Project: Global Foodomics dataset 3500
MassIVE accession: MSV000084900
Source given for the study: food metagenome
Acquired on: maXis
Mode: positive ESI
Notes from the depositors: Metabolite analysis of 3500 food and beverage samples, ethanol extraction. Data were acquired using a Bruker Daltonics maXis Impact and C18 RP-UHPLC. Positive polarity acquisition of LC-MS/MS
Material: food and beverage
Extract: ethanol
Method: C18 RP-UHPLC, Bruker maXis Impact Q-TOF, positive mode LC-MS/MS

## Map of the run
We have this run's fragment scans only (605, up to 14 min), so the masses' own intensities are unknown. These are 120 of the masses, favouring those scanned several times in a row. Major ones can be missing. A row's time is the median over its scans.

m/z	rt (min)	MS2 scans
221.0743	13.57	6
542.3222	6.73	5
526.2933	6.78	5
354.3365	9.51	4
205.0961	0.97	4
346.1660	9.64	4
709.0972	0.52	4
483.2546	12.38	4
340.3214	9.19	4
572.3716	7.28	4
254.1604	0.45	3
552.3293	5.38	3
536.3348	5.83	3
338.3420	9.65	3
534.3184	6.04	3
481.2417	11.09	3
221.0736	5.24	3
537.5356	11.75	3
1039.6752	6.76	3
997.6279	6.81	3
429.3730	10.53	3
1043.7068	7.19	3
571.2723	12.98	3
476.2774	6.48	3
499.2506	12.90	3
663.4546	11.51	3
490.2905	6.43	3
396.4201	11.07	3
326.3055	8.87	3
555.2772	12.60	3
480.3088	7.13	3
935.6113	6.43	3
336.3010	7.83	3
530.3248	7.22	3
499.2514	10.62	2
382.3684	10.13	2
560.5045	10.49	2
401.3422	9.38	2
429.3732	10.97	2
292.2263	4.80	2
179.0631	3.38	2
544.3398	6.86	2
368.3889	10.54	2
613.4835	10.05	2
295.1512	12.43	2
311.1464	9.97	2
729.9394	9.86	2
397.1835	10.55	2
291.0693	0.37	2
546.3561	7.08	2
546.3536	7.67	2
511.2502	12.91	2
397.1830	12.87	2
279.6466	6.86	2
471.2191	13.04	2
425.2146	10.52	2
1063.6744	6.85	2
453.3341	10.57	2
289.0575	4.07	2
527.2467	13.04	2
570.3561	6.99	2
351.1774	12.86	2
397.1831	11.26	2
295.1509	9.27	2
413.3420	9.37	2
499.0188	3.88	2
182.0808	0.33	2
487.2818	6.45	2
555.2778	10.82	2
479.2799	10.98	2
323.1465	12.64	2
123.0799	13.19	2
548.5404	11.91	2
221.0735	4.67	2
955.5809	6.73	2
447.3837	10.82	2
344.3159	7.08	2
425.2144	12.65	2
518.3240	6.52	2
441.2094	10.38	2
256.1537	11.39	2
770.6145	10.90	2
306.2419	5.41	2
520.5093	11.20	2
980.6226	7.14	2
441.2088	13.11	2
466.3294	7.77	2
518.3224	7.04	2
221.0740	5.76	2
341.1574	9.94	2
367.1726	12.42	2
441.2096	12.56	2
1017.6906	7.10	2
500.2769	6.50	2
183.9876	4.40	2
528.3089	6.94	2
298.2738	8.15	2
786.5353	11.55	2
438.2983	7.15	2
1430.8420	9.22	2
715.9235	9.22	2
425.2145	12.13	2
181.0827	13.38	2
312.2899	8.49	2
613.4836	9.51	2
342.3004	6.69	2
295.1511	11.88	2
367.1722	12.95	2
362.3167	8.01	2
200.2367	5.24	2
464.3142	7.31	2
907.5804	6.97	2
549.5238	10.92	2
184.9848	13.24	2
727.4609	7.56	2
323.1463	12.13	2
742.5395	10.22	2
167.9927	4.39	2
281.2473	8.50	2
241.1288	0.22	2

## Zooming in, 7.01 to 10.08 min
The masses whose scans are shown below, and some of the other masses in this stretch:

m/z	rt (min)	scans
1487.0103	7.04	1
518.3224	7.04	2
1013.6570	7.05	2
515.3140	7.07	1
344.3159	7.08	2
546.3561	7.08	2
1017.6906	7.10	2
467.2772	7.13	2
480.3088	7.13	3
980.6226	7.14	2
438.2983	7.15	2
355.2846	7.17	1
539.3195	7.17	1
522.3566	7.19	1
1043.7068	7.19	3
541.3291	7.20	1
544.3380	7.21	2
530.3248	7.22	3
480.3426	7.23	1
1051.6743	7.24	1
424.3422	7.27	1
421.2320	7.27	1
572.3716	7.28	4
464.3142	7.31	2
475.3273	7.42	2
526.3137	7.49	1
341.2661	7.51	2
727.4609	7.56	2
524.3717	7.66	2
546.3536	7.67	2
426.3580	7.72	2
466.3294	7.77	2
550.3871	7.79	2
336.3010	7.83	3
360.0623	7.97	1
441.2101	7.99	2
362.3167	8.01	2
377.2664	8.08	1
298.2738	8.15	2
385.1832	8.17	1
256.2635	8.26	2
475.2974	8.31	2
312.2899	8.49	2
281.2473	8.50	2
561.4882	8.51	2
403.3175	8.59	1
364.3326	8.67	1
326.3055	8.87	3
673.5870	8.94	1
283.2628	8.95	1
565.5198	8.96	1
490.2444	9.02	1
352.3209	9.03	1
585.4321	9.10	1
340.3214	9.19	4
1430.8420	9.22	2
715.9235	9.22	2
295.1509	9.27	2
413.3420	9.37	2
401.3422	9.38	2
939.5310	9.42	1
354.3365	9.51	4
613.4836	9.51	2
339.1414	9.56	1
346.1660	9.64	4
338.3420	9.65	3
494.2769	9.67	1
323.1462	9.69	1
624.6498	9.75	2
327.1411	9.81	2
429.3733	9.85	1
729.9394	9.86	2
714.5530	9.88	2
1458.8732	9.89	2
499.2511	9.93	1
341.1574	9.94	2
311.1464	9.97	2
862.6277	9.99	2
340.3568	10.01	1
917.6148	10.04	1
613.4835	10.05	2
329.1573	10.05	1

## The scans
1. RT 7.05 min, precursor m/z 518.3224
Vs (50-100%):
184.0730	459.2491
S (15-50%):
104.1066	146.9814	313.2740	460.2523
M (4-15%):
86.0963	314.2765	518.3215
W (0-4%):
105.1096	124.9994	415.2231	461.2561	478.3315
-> Composition C24H50NNaO7P+; not identified further. Estimated probability 1.00. Class: Glycerophospholipids.
Fragment ions: m/z 518.3215 precursor | m/z 146.9814 C2H5NaO4P+ | m/z 104.1066 C5H14NO+ | m/z 86.0963 C5H12N+

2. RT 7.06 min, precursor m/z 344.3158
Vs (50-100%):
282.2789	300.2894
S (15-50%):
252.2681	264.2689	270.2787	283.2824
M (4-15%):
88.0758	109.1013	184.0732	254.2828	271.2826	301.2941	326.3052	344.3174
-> C20H42NO3+; most likely C20H41NO3 as [M+H]+. No structure assigned. Estimated probability 0.76.
Fragment ions: m/z 344.3174 precursor | m/z 326.3052 C20H40NO2+ (H2O lost) | m/z 300.2894 C18H38NO2+ (C2H4O lost) | m/z 282.2789 C18H36NO+ (C2H6O2 lost) | m/z 270.2787 C17H36NO+ (C3H6O2 lost) | m/z 254.2828 C17H36N+ (C3H6O3 lost) | m/z 252.2681 C17H34N+ (C3H8O3 lost) | m/z 109.1013 C8H13+ | m/z 88.0758 C4H10NO+

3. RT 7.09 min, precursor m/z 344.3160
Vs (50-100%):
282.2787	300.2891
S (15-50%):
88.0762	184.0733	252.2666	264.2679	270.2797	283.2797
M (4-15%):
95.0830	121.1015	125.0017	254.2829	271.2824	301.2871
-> No formula scored well. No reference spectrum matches.

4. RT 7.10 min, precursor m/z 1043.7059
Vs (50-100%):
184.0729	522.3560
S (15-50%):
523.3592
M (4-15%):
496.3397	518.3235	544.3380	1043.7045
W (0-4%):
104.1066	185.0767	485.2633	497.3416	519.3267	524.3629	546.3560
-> Composition C52H105N2O14P2+; not identified further. Estimated probability 0.90. Class: Glycerophospholipids.
Fragment ions: m/z 1043.7045 precursor | m/z 184.0729 C5H15NO4P+

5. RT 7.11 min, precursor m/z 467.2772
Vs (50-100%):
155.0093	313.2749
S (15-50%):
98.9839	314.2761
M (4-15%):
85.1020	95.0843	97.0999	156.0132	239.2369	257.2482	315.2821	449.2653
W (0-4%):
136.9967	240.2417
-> Tentative composition C22H44O8P+. Another ion of the same compound would help confirm this.

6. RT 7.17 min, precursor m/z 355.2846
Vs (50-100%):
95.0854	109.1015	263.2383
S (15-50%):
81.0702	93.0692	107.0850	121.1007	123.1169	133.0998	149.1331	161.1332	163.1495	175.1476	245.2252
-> Composition C21H39O4+; not identified further. May be an in-source fragment. Estimated probability 1.00.
Fragment ions: m/z 245.2252 C18H29+ | m/z 175.1476 C13H19+ | m/z 133.0998 C10H13+ | m/z 123.1169 C9H15+ | m/z 121.1007 C9H13+ | m/z 109.1015 C8H13+ | m/z 107.0850 C8H11+ | m/z 95.0854 C7H11+ | m/z 93.0692 C7H9+ | m/z 81.0702 C6H9+

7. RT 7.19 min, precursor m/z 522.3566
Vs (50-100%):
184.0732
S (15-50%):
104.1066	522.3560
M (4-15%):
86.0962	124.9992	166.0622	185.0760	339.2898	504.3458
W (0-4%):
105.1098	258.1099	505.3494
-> lysophosphatidylcholine; LPC 18:1; C26H52NO7P; [M+H]+.
Fragment ions: m/z 522.3560 precursor | m/z 184.0732 C5H15NO4P+ | m/z 166.0622 C5H13NO3P+ | m/z 124.9992 C2H6O4P+ | m/z 104.1066 C5H14NO+ | m/z 86.0962 C5H12N+

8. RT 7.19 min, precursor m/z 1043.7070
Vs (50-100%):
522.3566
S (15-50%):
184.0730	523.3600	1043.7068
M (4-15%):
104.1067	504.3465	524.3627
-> Comes out with scan 7, and together they fit one molecule, C26H52NO7P, as [M+H]+ there and [2M+H]+ here. So this ion is probably C52H105N2O14P2+.

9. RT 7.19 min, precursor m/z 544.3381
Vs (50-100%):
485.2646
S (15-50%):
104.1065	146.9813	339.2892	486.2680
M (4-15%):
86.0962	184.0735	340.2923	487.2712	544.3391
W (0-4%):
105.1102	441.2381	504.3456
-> Comes out with scan 7, and the two masses fit one molecule, C26H52NO7P, as [M+H]+ there and [M+Na]+ here. So this ion is probably C26H52NNaO7P+.

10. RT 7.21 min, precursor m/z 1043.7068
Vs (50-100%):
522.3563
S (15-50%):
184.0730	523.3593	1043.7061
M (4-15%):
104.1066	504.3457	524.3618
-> Appears at about the same time as scan 7, and together they fit one molecule, C26H52NO7P, as [M+H]+ there and [2M+H]+ here. So this ion is probably C52H105N2O14P2+.

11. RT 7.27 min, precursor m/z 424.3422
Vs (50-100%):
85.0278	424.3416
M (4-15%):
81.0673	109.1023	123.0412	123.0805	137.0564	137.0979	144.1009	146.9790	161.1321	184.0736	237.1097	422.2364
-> Composition C25H46NO4+; not identified further. Estimated probability 0.99. Class: Fatty Acyls.
Fragment ions: m/z 424.3416 precursor | m/z 161.1321 C12H17+ | m/z 144.1009 C7H14NO2+ | m/z 123.0805 C8H11O+ | m/z 85.0278 C4H5O2+

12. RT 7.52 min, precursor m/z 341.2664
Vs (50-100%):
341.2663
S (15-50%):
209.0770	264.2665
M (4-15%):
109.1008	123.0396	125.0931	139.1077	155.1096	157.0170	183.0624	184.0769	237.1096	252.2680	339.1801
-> Small ions: 109.1008 C8H13+. No formula scored well. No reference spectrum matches.

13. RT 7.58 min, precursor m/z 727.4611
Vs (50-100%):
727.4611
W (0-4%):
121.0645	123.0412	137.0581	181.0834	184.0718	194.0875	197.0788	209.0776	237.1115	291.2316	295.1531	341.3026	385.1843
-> Small ions: 121.0645 C8H9O+. No formula scored well. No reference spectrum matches.

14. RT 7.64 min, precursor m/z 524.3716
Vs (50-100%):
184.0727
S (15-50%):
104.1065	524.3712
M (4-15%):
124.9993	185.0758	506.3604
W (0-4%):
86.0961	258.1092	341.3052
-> Fragments are those of a lysophosphatidylcholine. Mass fits LPC 18:0, C26H54NO7P, as [M+H]+.
Fragment ions: m/z 524.3712 precursor | m/z 506.3604 C26H53NO6P+ (H2O lost) | m/z 184.0727 C5H15NO4P+ | m/z 124.9993 C2H6O4P+ | m/z 104.1065 C5H14NO+

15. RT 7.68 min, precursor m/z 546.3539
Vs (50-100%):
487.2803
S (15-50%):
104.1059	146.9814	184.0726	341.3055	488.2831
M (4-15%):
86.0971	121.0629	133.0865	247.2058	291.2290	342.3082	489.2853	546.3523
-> Appears at about the same time as scan 14, and the two masses fit one molecule, C26H54NO7P, as [M+H]+ there and [M+Na]+ here. Tentatively the lipid LPC 18:0 (C26H54NO7P, [M+Na]+).

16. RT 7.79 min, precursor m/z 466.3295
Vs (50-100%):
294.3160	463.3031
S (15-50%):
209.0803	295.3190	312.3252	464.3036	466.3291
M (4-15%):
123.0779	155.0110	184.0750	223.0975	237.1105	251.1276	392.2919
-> Composition C23H49NO6P+; not identified further. Another ion of the same compound would help confirm this.

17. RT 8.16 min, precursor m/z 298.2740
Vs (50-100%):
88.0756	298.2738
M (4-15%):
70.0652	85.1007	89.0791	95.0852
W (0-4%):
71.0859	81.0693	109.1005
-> C18H36NO2+; most likely C18H35NO2 as [M+H]+. No structure assigned. Estimated probability 0.85.
Fragment ions: m/z 298.2738 precursor | m/z 95.0852 C7H11+ | m/z 88.0756 C4H10NO+ | m/z 85.1007 C6H13+ | m/z 70.0652 C4H8N+
Candidates for C18H35NO2 [M+H]+, with the chance of each: 1-morpholin-4-yltetradecan-1-one, CCCCCCCCCCCCCC(=O)N1CCOCC1 36% | none of these 64%

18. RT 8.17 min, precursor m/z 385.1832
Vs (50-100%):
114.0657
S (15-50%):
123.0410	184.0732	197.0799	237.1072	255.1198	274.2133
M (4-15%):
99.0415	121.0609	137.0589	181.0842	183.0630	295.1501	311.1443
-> Small ions: 114.0657 C4H8N3O+. Formula candidates: C15H25N6O6+, score 0.13. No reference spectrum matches.

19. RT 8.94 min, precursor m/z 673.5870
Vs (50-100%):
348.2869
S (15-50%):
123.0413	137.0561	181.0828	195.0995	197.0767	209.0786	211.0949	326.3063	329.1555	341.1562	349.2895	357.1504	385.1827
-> Tentative composition C40H78N2NaO4+. Another ion of the same compound would help confirm this.

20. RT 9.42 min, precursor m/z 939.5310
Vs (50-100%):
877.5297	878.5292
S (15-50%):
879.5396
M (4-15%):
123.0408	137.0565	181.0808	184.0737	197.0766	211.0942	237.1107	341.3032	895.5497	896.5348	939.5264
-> Tentative composition C47H80NaO17+.

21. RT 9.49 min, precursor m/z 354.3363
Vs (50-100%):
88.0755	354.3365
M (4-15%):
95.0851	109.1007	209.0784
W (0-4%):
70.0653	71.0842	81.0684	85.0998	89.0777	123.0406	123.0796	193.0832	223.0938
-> C22H44NO2+; most likely C22H43NO2 as [M+H]+. No structure assigned. Estimated probability 0.86.
Fragment ions: m/z 354.3365 precursor | m/z 109.1007 C8H13+ | m/z 95.0851 C7H11+ | m/z 88.0755 C4H10NO+ | m/z 70.0653 C4H8N+
Candidates for C22H43NO2 [M+H]+, with the chance of each: 1-morpholin-4-yloctadecan-1-one, CCCCCCCCCCCCCCCCCC(=O)N1CCOCC1 27% | none of these 73%

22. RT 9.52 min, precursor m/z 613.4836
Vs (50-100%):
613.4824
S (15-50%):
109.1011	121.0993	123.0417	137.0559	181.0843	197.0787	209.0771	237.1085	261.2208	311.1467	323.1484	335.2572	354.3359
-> Tentative composition C39H65O5+.

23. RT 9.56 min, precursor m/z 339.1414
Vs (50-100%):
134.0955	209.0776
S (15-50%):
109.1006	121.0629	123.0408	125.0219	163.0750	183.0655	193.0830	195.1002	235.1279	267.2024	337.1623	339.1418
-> Tentative composition C15H24NaO7+. The call may need more than this one scan.

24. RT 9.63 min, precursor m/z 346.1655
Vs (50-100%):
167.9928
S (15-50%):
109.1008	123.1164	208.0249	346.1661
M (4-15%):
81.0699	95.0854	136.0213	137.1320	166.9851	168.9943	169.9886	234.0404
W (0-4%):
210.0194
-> Small ions: 137.1320 C10H17+, 123.1164 C9H15+, 109.1008 C8H13+, 95.0854 C7H11+, 81.0699 C6H9+. No formula scored well. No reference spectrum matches.

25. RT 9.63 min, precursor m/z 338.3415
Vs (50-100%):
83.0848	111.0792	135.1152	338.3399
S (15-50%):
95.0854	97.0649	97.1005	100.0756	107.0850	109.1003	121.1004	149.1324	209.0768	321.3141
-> Tentatively the lipid FA 22:1 amide (C22H43NO, [M+H]+). Estimated probability 0.60.
Fragment ions: m/z 338.3399 precursor | m/z 321.3141 C22H41O+ (NH3 lost) | m/z 149.1324 C11H17+ | m/z 121.1004 C9H13+ | m/z 111.0792 C7H11O+ | m/z 109.1003 C8H13+ | m/z 107.0850 C8H11+ | m/z 100.0756 C5H10NO+ | m/z 97.1005 C7H13+ | m/z 97.0649 C6H9O+ | m/z 95.0854 C7H11+ | m/z 83.0848 C6H11+

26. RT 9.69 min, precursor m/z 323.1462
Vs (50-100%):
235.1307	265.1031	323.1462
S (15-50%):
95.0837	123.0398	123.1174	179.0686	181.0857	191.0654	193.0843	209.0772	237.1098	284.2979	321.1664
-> No formula scored well. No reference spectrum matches.

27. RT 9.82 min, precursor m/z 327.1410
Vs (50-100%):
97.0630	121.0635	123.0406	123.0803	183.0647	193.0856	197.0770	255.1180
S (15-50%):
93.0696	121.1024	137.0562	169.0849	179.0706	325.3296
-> Tentative composition C14H24NaO7+. The call may need more than this one scan. Estimated probability 0.70.
Fragment ions: m/z 255.1180 C11H20NaO5+ (C3H4O2 lost) | m/z 197.0770 C8H14NaO4+ | m/z 193.0856 C11H13O3+ | m/z 183.0647 C9H11O4+ | m/z 169.0849 C9H13O3+ | m/z 137.0562 C6H10NaO2+ | m/z 123.0803 C8H11O+ | m/z 121.0635 C8H9O+ | m/z 97.0630 C4H10NaO+ | m/z 93.0696 C7H9+

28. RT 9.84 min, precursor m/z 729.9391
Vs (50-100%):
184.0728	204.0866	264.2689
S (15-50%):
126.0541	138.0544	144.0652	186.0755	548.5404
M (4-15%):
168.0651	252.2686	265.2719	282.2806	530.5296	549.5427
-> Small ions: 168.0651 C8H10NO3+, 144.0652 C6H10NO3+, 138.0544 C7H8NO2+. No formula scored well. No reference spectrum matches.

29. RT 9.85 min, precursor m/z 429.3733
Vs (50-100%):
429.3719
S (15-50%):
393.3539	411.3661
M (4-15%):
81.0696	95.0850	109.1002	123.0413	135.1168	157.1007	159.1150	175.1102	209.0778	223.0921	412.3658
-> Composition C29H49O2+; not identified further.

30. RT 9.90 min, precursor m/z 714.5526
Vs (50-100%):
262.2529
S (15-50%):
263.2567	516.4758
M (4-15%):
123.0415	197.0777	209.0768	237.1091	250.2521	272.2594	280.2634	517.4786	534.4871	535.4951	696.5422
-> Tentatively the lipid HexCer 34:2;O3 (C40H75NO9, [M+H]+). Estimated probability 0.51.
Fragment ions: m/z 534.4871 C34H64NO3+ | m/z 516.4758 C34H62NO2+ | m/z 280.2634 C18H34NO+ | m/z 262.2529 C18H32N+ | m/z 250.2521 C17H32N+

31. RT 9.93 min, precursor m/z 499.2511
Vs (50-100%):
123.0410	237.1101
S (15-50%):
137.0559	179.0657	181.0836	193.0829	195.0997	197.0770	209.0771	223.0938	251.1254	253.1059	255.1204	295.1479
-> No formula scored well. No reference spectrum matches.

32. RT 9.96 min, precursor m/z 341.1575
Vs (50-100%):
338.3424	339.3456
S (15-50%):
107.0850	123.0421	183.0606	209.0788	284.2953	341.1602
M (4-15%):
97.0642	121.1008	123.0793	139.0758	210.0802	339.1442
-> Tentative composition C15H26NaO7+. Another ion of the same compound would help confirm this.

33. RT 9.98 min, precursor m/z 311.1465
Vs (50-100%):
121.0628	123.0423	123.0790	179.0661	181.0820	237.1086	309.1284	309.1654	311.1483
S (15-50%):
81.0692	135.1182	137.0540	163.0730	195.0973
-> Small ions: 81.0692 C6H9+. No formula scored well. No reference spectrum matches.

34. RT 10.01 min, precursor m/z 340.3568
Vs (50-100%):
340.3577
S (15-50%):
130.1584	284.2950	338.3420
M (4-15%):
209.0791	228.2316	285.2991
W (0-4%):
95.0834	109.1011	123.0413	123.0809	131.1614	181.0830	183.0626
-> C22H46NO+; most likely C22H45NO as [M+H]+. No structure assigned. Estimated probability 0.96. Class: Fatty Acyls.
Fragment ions: m/z 340.3577 precursor | m/z 284.2950 C18H38NO+ (C4H8 lost) | m/z 228.2316 C14H30NO+ | m/z 130.1584 C8H20N+ | m/z 109.1011 C8H13+
Candidates for C22H45NO [M+H]+, with the chance of each: N,N-dibutyltetradecanamide, CCCCCCCCCCCCCC(=O)N(CCCC)CCCC 18% | none of these 82%

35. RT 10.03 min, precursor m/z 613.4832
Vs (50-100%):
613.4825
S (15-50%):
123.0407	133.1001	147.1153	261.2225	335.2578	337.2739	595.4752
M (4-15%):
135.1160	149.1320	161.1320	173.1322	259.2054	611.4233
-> C39H65O5+; most likely C39H64O5 as [M+H]+. No structure assigned. Estimated probability 0.94. Class: Glycerolipids.
Fragment ions: m/z 613.4825 precursor | m/z 337.2739 C21H37O3+ | m/z 335.2578 C21H35O3+ | m/z 259.2054 C18H27O+ | m/z 173.1322 C13H17+ | m/z 161.1320 C12H17+ | m/z 149.1320 C11H17+ | m/z 147.1153 C11H15+ | m/z 135.1160 C10H15+ | m/z 133.1001 C10H13+

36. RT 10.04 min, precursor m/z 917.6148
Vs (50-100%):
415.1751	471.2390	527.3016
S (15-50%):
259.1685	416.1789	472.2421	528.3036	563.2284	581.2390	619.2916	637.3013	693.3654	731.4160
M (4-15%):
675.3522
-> Tentative composition C56H85O10+.

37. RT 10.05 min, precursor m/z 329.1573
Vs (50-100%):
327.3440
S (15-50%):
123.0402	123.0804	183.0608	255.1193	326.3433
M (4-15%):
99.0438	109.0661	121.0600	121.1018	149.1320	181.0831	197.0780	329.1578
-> Tentative composition C14H26NaO7+. Another ion of the same compound would help confirm this. Much of the strong signal is not assigned to this ion.

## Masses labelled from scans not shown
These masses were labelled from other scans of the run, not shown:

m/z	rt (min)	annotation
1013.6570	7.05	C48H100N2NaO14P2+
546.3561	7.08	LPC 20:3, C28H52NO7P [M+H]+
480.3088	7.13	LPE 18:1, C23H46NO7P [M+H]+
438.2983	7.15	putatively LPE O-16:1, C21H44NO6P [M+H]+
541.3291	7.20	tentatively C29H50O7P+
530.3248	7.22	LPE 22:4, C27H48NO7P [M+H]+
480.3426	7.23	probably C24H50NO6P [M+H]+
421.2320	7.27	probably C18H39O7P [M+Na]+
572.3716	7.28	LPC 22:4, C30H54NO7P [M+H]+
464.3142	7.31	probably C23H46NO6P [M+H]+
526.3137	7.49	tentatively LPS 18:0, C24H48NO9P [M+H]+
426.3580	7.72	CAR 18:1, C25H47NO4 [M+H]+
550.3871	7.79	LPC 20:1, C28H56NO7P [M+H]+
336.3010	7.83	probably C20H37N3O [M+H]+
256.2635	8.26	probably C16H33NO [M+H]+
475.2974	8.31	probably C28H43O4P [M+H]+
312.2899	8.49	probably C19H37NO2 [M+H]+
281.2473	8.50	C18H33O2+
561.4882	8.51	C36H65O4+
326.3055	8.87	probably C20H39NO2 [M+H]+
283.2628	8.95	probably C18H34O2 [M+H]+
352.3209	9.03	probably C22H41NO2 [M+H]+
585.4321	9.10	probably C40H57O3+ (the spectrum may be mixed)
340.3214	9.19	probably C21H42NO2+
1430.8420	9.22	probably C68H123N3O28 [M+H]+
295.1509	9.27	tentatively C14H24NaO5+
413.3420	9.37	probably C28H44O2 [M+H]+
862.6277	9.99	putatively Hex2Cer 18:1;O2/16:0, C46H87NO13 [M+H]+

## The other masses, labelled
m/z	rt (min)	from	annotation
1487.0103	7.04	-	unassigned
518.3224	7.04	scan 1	C24H50NNaO7P+
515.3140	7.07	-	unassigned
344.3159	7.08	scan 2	probably C20H41NO3 [M+H]+
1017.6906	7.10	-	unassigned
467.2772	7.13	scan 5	tentatively C22H44O8P+
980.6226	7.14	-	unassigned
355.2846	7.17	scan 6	C21H39O4+
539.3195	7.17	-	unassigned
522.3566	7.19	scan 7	LPC 18:1, C26H52NO7P [M+H]+
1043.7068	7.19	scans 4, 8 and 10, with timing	probably [2M+H]+ of the molecule that gives 522.3566 (LPC 18:1)
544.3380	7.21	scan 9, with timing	probably [M+Na]+ of the molecule that gives 522.3566 (LPC 18:1)
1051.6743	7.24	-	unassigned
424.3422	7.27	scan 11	C25H46NO4+
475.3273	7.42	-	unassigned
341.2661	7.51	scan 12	unassigned
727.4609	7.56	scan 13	unassigned
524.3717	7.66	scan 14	LPC 18:0, C26H54NO7P [M+H]+
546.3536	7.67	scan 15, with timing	probably [M+Na]+ of the molecule that gives 524.3717 (LPC 18:0)
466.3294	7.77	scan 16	probably C23H49NO6P+
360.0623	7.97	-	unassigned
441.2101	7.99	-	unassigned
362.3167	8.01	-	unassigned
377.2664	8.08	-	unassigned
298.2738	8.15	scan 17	probably C18H35NO2 [M+H]+
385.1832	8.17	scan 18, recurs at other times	unassigned (perhaps background, or a peak's tail)
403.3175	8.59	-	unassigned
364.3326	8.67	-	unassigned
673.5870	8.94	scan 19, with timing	probably [2M+Na]+ of the molecule that gives 326.3055 (C20H39NO2)
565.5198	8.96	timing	probably [2M+H]+ of the molecule that gives 283.2628 (C18H34O2)
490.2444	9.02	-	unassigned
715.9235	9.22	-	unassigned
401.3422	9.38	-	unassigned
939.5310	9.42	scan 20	tentatively C47H80NaO17+
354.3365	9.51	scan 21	probably C22H43NO2 [M+H]+
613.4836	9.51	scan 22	tentatively C39H65O5+
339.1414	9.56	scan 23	tentatively C15H24NaO7+
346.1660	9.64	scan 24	unassigned
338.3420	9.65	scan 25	tentatively FA 22:1 amide, C22H43NO [M+H]+, usually a lab contaminant
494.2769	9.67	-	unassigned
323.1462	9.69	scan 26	unassigned
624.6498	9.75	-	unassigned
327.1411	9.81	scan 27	tentatively C14H24NaO7+
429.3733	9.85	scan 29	probably C29H49O2+
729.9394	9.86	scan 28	unassigned
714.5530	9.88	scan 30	tentatively HexCer 34:2;O3, C40H75NO9 [M+H]+
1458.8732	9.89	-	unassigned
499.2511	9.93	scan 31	unassigned
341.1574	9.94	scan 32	tentatively C15H26NaO7+
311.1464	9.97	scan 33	unassigned
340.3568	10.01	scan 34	probably C22H45NO [M+H]+
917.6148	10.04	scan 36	tentatively C56H85O10+
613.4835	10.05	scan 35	probably C39H64O5 [M+H]+
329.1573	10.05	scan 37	tentatively C14H26NaO7+ (the spectrum may be mixed)

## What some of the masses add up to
- At 7.19 min, 3 masses probably come from one molecule, LPC 18:1 (C26H52NO7P): 522.3566 [M+H]+, 544.3380 [M+Na]+ and 1043.7068 [2M+H]+.
- At 7.66 min, 2 masses probably come from one molecule, LPC 18:0 (C26H54NO7P): 524.3717 [M+H]+ and 546.3536 [M+Na]+.
- At 8.87 min, 2 masses probably come from one molecule, C20H39NO2: 326.3055 [M+H]+ and 673.5870 [2M+Na]+.
- At 8.95 min, 2 masses probably come from one molecule, C18H34O2: 283.2628 [M+H]+ and 565.5198 [2M+H]+.